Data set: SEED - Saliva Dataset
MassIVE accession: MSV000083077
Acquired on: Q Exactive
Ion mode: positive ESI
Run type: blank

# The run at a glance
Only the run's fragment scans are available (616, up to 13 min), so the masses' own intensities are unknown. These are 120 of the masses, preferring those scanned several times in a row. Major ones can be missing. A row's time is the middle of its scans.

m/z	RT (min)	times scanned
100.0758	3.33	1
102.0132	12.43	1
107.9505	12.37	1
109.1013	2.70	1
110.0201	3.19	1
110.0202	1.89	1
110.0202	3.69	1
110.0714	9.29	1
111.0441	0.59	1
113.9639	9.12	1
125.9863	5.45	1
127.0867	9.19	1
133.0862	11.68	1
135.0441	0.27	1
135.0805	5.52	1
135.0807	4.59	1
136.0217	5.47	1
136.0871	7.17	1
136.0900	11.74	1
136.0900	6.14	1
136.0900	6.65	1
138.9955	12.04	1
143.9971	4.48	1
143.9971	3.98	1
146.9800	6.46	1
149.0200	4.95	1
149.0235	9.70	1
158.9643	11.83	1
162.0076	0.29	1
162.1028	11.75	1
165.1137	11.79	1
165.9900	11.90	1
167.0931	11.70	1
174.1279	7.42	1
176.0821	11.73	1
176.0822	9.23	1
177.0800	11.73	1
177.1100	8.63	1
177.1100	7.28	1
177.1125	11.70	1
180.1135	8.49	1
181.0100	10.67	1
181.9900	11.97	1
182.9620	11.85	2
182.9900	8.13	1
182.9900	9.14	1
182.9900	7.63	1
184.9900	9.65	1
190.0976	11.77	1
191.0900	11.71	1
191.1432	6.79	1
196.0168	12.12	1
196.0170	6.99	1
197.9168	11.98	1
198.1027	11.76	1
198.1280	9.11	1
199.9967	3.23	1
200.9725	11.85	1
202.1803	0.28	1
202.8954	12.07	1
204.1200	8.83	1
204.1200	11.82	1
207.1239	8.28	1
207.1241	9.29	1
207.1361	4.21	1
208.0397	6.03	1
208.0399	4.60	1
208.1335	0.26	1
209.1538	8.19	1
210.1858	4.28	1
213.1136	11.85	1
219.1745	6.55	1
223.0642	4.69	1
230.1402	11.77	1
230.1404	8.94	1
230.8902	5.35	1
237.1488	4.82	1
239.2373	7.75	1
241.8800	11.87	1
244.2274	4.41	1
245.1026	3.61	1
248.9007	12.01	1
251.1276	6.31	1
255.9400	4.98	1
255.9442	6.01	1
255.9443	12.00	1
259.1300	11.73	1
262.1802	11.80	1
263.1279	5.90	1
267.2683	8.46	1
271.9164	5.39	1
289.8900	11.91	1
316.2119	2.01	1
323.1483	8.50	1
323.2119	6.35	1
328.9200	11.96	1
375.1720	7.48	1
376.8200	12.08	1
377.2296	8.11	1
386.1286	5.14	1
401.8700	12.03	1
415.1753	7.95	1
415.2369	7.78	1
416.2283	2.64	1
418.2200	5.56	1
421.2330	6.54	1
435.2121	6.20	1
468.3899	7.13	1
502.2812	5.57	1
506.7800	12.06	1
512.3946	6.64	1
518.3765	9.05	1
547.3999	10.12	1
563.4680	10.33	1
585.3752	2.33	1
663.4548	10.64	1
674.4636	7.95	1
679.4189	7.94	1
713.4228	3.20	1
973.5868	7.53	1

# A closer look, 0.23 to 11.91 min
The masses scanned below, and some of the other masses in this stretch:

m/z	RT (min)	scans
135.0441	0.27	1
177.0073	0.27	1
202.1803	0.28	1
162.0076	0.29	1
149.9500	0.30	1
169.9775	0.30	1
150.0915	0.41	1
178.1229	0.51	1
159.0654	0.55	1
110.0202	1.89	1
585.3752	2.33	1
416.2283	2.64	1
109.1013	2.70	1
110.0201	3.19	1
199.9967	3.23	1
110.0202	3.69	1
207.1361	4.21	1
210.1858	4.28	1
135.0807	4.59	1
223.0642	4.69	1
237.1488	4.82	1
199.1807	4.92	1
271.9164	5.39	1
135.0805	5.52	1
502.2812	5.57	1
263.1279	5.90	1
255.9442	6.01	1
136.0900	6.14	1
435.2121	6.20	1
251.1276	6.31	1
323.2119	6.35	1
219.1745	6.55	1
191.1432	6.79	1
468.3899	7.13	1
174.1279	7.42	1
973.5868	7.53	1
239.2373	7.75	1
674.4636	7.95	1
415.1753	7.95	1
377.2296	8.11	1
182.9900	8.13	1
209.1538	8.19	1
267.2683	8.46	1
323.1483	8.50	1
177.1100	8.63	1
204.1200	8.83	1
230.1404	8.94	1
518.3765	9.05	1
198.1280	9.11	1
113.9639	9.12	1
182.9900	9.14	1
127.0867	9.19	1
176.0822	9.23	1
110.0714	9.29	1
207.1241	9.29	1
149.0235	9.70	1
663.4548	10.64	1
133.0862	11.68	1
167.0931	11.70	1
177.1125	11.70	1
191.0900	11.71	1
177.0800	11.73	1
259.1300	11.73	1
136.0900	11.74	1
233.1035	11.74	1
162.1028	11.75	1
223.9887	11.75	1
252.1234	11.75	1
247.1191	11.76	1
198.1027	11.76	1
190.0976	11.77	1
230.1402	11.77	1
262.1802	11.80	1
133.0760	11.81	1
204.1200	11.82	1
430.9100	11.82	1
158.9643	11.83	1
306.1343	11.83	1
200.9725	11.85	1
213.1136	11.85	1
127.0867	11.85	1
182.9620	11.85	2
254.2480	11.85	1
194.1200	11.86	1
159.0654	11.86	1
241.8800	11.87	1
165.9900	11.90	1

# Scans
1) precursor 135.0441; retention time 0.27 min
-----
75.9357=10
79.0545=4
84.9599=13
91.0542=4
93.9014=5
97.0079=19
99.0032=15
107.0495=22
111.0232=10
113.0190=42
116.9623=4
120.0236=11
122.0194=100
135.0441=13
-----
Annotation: Composition C8H7O2+; not identified further. A better scan would help confirm this. Some main peaks are unassigned, so the spectrum may be mixed.

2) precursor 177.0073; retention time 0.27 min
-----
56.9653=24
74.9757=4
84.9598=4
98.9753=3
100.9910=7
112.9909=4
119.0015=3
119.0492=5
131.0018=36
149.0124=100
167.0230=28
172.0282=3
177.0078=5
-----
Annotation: Likely calcium adduct ion: CaC4H9O5+. (p = 0.97)

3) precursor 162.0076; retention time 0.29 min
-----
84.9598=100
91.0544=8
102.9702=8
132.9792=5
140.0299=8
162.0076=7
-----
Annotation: Likely inorganic or metal-containing ion. (p = 0.80)

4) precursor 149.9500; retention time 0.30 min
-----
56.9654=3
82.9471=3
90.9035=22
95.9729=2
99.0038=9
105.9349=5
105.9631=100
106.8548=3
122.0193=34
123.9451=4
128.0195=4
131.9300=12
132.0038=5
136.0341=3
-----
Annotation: Likely inorganic or metal-containing ion. (p = 0.80)

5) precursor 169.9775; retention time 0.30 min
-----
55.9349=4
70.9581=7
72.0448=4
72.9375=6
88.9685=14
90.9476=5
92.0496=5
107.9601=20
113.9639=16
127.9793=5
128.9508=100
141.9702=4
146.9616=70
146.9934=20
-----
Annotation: Likely inorganic or metal-containing ion. (p = 0.80)

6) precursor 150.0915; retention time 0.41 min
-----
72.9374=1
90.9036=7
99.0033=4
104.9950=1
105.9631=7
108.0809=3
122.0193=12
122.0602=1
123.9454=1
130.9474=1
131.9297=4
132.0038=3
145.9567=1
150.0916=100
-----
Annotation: Tentative composition C9H12NO+.

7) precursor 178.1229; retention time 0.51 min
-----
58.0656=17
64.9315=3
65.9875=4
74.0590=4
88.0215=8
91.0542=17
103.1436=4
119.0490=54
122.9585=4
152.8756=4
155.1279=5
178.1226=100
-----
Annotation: Composition C11H16NO+; not identified further. A better scan would help confirm this. (p = 0.98).
Structure candidates for C11H16NO [M]+, most likely first: 0.22 trimethyl(phenacyl)azanium, C[N+](C)(C)CC(=O)c1ccccc1; 0.10 (2-formylphenyl)methyl-trimethylazanium, C[N+](C)(C)Cc1ccccc1C=O; 0.04 trimethyl-(4-methylbenzoyl)azanium, Cc1ccc(C(=O)[N+](C)(C)C)cc1; 0.64 other
Assigned peaks: 58.0656 = C3H8N+; 91.0542 = C7H7+ (C4H9NO lost); 119.0490 = C8H7O+ (C3H9N lost); 178.1226 = C11H16NO+ precursor

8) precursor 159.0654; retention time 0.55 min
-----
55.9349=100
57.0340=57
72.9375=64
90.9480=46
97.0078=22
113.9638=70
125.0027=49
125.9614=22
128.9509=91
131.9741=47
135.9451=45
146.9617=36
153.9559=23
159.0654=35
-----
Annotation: Tentative composition C7H11O4+. A better scan would help confirm this. Some main peaks are unassigned, so the spectrum may be mixed.

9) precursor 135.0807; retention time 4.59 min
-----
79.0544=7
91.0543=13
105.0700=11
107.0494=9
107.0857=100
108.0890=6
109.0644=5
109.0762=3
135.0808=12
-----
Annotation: Composition C9H11O+; not identified further. (p = 1.00).
Assigned peaks: 79.0544 = C6H7+ (C3H4O lost); 91.0543 = C7H7+ (C2H4O lost); 105.0700 = C8H9+ (CH2O lost); 107.0494 = C7H7O+ (C2H4 lost); 107.0857 = C8H11+ (CO lost); 109.0644 = C7H9O+ (C2H2 lost); 135.0808 = C9H11O+ precursor

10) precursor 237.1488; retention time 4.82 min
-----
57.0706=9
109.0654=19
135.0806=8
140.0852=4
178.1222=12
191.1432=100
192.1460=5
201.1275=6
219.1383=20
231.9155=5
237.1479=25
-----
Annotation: Likely formula C14H20O3 ([M+H]+, ion C14H21O3+). (p = 0.91).
Assigned peaks: 57.0706 = C4H9+; 109.0654 = C7H9O+; 135.0806 = C9H11O+; 191.1432 = C13H19O+ (CH2O2 lost); 201.1275 = C14H17O+ (2 H2O lost); 219.1383 = C14H19O2+ (H2O lost); 237.1479 = C14H21O3+ precursor

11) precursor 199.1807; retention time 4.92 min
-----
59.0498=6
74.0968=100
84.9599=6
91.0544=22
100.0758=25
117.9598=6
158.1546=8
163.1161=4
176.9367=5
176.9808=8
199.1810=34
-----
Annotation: Likely formula C11H22N2O ([M+H]+, ion C11H23N2O+). (p = 0.94). Class: Organic carbonic acids and derivatives.
Structure candidates for C11H22N2O [M+H]+, most likely first: 0.15 3-cyclohexyl-1,1-diethylurea, CCN(CC)C(=O)NC1CCCCC1; 0.85 other
Assigned peaks: 59.0498 = C3H7O+; 74.0968 = C4H12N+; 91.0544 = C7H7+; 100.0758 = C5H10NO+ (C6H13N lost); 158.1546 = C9H20NO+ (C2H3N lost); 199.1810 = C11H23N2O+ precursor

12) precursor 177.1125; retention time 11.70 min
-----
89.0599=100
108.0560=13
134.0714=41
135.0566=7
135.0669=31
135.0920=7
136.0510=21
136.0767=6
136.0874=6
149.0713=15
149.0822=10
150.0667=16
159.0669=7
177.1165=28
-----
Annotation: Composition C8H17O4+; not identified further.

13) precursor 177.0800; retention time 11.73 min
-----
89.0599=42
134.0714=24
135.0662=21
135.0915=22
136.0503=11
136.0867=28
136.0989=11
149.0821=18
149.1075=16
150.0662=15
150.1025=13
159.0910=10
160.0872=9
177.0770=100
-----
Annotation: Likely formula C8H8N4O ([M+H]+, ion C8H9N4O+).

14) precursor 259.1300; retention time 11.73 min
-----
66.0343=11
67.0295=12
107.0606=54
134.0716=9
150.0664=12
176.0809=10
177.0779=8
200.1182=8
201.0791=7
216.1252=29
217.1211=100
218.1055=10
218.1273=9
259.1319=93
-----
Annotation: Likely formula C12H14N6O ([M+H]+, ion C12H15N6O+). A better scan would help confirm this. (p = 0.73).
Assigned peaks: 66.0343 = C4H4N+; 67.0295 = C3H3N2+; 107.0606 = C6H7N2+; 134.0716 = C7H8N3+; 150.0664 = C7H8N3O+; 176.0809 = C7H8N6+•; 177.0779 = C8H9N4O+ (C4H6N2 lost); 216.1252 = C11H14N5+ (HNCO lost); 259.1319 = C12H15N6O+ precursor

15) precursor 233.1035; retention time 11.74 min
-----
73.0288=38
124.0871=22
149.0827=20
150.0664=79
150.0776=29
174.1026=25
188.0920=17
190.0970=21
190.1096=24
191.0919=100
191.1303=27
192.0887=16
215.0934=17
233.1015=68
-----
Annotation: Losses from the precursor: H2O to 215.0934, C2H2O to 191.0919, HNCO to 190.0970. Fragments with one fitting formula: 174.1026 C10H12N3+, 149.0827 C7H9N4+, 124.0871 C6H10N3+, 73.0288 C3H5O2+.

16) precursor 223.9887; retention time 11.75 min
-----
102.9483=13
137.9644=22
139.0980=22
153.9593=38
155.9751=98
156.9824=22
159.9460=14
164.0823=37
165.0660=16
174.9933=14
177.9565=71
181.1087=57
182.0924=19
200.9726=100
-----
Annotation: Likely inorganic or metal-containing ion. (p = 0.80)

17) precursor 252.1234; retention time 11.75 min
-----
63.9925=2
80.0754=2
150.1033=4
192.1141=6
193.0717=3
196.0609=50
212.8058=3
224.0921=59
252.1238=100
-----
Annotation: Composition C12H15N5Na+; not identified further. Another ion of the same compound would help confirm this.

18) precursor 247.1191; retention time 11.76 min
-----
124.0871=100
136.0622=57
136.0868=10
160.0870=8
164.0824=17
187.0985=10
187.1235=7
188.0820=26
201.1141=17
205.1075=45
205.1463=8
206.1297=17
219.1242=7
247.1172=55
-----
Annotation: Losses from the precursor: CH2O2 to 201.1141. Fragments with one fitting formula: 160.0870 C9H10N3+, 136.0868 C7H10N3+, 124.0871 C6H10N3+.

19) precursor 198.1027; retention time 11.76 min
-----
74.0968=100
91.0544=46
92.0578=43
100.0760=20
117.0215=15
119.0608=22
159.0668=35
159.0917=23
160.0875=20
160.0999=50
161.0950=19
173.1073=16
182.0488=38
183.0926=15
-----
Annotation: Tentative composition C12H12N3+.

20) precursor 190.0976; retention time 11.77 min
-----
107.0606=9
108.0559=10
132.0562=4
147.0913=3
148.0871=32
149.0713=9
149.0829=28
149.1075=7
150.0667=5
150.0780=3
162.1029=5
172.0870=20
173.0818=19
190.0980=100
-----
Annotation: Likely formula C10H11N3O ([M+H]+, ion C10H12N3O+). (p = 0.76).
Structure candidates for C10H11N3O [M+H]+, most likely first: 0.10 Cc1cc(C)n2c(=O)cc(C)nc2n1 (in silico); 0.90 other
Assigned peaks: 107.0606 = C6H7N2+ (C4H5NO lost); 108.0559 = C5H6N3+ (C5H6O lost); 132.0562 = C7H6N3+ (C3H6O lost); 147.0913 = C9H11N2+ (HNCO lost); 148.0871 = C8H10N3+ (C2H2O lost); 149.0713 = C8H9N2O+ (C2H3N lost); 149.0829 = C9H11NO+•; 150.0667 = C7H8N3O+ (C3H4 lost); 162.1029 = C9H12N3+ (CO lost); 172.0870 = C10H10N3+ (H2O lost); 190.0980 = C10H12N3O+ precursor

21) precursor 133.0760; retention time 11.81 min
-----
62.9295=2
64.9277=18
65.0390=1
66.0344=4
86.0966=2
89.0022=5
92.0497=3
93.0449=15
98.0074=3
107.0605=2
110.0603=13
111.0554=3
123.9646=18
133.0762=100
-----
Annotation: Composition C8H9N2+; not identified further. Another ion of the same compound would help confirm this.

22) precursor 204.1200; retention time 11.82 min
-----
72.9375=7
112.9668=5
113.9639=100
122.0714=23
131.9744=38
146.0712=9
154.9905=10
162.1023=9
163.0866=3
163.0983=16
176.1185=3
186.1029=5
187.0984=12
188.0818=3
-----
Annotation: Unknown.

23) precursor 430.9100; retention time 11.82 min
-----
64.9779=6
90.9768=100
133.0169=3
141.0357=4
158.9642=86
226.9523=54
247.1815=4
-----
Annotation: Likely salt cluster ion. (p = 0.80)

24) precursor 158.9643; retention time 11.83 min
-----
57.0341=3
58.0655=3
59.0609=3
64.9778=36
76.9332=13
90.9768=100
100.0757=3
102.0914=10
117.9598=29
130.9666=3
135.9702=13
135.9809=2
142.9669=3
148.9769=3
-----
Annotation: Likely salt cluster ion. (p = 0.80)

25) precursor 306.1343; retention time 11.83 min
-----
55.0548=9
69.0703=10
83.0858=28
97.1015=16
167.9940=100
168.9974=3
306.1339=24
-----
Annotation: Tentative composition C17H24NS2+. (p = 0.51).
Assigned peaks: 55.0548 = C4H7+; 69.0703 = C5H9+; 83.0858 = C6H11+; 97.1015 = C7H13+; 167.9940 = C7H6NS2+; 306.1339 = C17H24NS2+ precursor

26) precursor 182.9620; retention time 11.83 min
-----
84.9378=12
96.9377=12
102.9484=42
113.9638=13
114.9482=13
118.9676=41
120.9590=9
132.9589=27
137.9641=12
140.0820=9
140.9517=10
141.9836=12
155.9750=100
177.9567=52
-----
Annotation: Likely inorganic or metal-containing ion. (p = 0.80)

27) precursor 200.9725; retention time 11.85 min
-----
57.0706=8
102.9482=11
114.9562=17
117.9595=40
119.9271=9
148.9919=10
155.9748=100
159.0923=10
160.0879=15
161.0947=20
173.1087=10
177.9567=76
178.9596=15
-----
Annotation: Likely inorganic or metal-containing ion. (p = 0.80)

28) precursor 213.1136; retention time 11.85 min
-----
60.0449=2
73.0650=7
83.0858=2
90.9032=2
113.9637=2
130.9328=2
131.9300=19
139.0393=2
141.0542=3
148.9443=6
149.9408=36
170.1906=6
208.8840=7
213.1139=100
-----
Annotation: Likely inorganic or metal-containing ion. A better scan would help confirm this. (p = 0.78)

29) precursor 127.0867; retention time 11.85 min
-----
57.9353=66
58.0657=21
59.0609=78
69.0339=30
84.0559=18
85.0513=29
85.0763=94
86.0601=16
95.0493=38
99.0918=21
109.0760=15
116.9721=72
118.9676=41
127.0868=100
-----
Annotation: Likely formula C6H10N2O ([M+H]+, ion C6H11N2O+). (p = 0.85).
Structure candidates for C6H10N2O [M+H]+, most likely first: 0.45 2,4-dimethyl-4,5-dihydro-1H-pyrimidin-6-one, CC1=NC(C)CC(=O)N1; 0.06 2-methyl-1,4,5,6-tetrahydro-1,3-diazepin-7-one, CC1=NCCCC(=O)N1; 0.49 other
Assigned peaks: 58.0657 = C3H8N+ (C3H3NO lost); 59.0609 = C2H7N2+ (C4H4O lost); 69.0339 = C4H5O+ (C2H6N2 lost); 85.0763 = C4H9N2+ (C2H2O lost); 86.0601 = C4H8NO+ (C2H3N lost); 99.0918 = C5H11N2+ (CO lost); 109.0760 = C6H9N2+ (H2O lost); 127.0868 = C6H11N2O+ precursor

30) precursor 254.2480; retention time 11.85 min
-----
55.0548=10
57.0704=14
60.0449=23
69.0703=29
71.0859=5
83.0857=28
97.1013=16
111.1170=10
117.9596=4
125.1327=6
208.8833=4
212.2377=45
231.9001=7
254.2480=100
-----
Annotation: Likely formula C16H31NO ([M+H]+, ion C16H32NO+). (p = 0.81).
Assigned peaks: 55.0548 = C4H7+; 57.0704 = C4H9+; 60.0449 = C2H6NO+; 69.0703 = C5H9+; 71.0859 = C5H11+; 83.0857 = C6H11+; 97.1013 = C7H13+; 111.1170 = C8H15+; 125.1327 = C9H17+; 212.2377 = C14H30N+ (C2H2O lost); 254.2480 = C16H32NO+ precursor

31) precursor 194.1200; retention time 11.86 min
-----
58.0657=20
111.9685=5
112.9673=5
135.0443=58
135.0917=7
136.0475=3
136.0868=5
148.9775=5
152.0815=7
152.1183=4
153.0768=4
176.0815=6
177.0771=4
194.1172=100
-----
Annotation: Fragments with one fitting formula: 58.0657 C3H8N+.

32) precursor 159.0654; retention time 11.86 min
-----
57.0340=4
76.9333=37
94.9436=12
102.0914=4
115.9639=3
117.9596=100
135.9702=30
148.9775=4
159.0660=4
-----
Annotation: Likely inorganic or metal-containing ion. (p = 0.80)

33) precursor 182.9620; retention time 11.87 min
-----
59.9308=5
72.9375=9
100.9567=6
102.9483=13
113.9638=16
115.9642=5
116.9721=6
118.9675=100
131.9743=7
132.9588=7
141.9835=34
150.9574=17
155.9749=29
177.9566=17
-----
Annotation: Likely inorganic or metal-containing ion. (p = 0.80)

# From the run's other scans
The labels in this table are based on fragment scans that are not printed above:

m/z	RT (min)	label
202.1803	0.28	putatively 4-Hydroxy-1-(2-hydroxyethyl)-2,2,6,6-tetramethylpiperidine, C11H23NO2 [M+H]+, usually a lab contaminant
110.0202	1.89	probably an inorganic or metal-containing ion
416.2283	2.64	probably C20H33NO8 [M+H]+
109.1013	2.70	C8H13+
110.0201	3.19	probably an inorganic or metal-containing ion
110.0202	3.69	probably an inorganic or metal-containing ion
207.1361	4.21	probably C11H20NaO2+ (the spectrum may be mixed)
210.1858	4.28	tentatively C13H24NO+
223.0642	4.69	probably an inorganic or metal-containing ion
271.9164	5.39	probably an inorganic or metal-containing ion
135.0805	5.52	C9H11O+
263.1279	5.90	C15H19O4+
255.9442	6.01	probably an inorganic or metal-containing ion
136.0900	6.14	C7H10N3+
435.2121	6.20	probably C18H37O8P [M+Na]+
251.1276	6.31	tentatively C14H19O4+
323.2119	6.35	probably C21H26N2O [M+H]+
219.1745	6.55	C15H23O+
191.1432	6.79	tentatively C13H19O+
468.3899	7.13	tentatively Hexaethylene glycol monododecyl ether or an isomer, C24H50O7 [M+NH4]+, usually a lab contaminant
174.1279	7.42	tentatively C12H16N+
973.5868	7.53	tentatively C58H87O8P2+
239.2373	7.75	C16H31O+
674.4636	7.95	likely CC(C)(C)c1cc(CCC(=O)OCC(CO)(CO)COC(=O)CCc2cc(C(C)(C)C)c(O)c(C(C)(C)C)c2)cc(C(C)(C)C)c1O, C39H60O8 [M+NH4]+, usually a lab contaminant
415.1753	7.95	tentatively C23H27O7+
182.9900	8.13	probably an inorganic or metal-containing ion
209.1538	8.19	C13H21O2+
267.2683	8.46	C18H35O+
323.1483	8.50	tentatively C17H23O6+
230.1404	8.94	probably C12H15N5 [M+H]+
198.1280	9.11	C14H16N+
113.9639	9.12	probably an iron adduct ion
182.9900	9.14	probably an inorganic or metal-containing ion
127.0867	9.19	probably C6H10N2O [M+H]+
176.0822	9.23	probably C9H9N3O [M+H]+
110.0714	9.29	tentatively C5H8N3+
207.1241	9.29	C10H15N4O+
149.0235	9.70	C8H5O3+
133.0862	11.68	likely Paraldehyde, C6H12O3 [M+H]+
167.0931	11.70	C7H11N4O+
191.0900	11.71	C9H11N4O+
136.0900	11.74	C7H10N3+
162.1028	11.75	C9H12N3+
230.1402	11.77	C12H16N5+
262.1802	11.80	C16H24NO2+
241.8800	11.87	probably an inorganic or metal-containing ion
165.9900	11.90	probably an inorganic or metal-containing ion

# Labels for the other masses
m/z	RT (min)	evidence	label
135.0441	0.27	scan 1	probably C8H7O2+ (the spectrum may be mixed)
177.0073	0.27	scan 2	probably a calcium adduct ion
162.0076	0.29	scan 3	probably an inorganic or metal-containing ion
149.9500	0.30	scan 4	probably an inorganic or metal-containing ion
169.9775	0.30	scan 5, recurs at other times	probably an inorganic or metal-containing ion (perhaps background, or a peak's tail)
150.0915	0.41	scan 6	tentatively C9H12NO+
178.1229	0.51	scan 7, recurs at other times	probably C11H16NO+ (perhaps background, or a peak's tail)
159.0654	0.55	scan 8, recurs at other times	tentatively C7H11O4+ (the spectrum may be mixed) (perhaps background, or a peak's tail)
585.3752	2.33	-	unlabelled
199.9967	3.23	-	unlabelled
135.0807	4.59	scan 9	C9H11O+
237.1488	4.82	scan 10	probably C14H20O3 [M+H]+
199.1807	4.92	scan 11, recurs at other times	probably C11H22N2O [M+H]+ (perhaps background, or a peak's tail)
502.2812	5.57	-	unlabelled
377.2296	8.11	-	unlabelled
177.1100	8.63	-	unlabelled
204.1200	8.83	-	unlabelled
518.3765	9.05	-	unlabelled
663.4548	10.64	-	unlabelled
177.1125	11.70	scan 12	probably C8H17O4+
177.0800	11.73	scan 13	probably C8H8N4O [M+H]+
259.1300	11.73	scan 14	probably C12H14N6O [M+H]+
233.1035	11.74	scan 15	unlabelled
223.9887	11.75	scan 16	probably an inorganic or metal-containing ion
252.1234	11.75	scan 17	probably C12H15N5Na+
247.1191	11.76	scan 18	unlabelled
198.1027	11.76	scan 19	tentatively C12H12N3+
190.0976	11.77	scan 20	probably C10H11N3O [M+H]+
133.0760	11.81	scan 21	probably C8H9N2+
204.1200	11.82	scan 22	unlabelled
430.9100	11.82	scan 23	probably a salt cluster ion
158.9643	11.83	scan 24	probably a salt cluster ion
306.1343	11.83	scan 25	tentatively C17H24NS2+
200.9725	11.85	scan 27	probably an inorganic or metal-containing ion
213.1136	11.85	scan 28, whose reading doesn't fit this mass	unlabelled
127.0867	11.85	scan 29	probably C6H10N2O [M+H]+
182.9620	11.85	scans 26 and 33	probably an inorganic or metal-containing ion
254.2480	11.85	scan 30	probably C16H31NO [M+H]+
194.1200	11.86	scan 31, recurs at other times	unlabelled (perhaps background, or a peak's tail)
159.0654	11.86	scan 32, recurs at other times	probably an inorganic or metal-containing ion (perhaps background, or a peak's tail)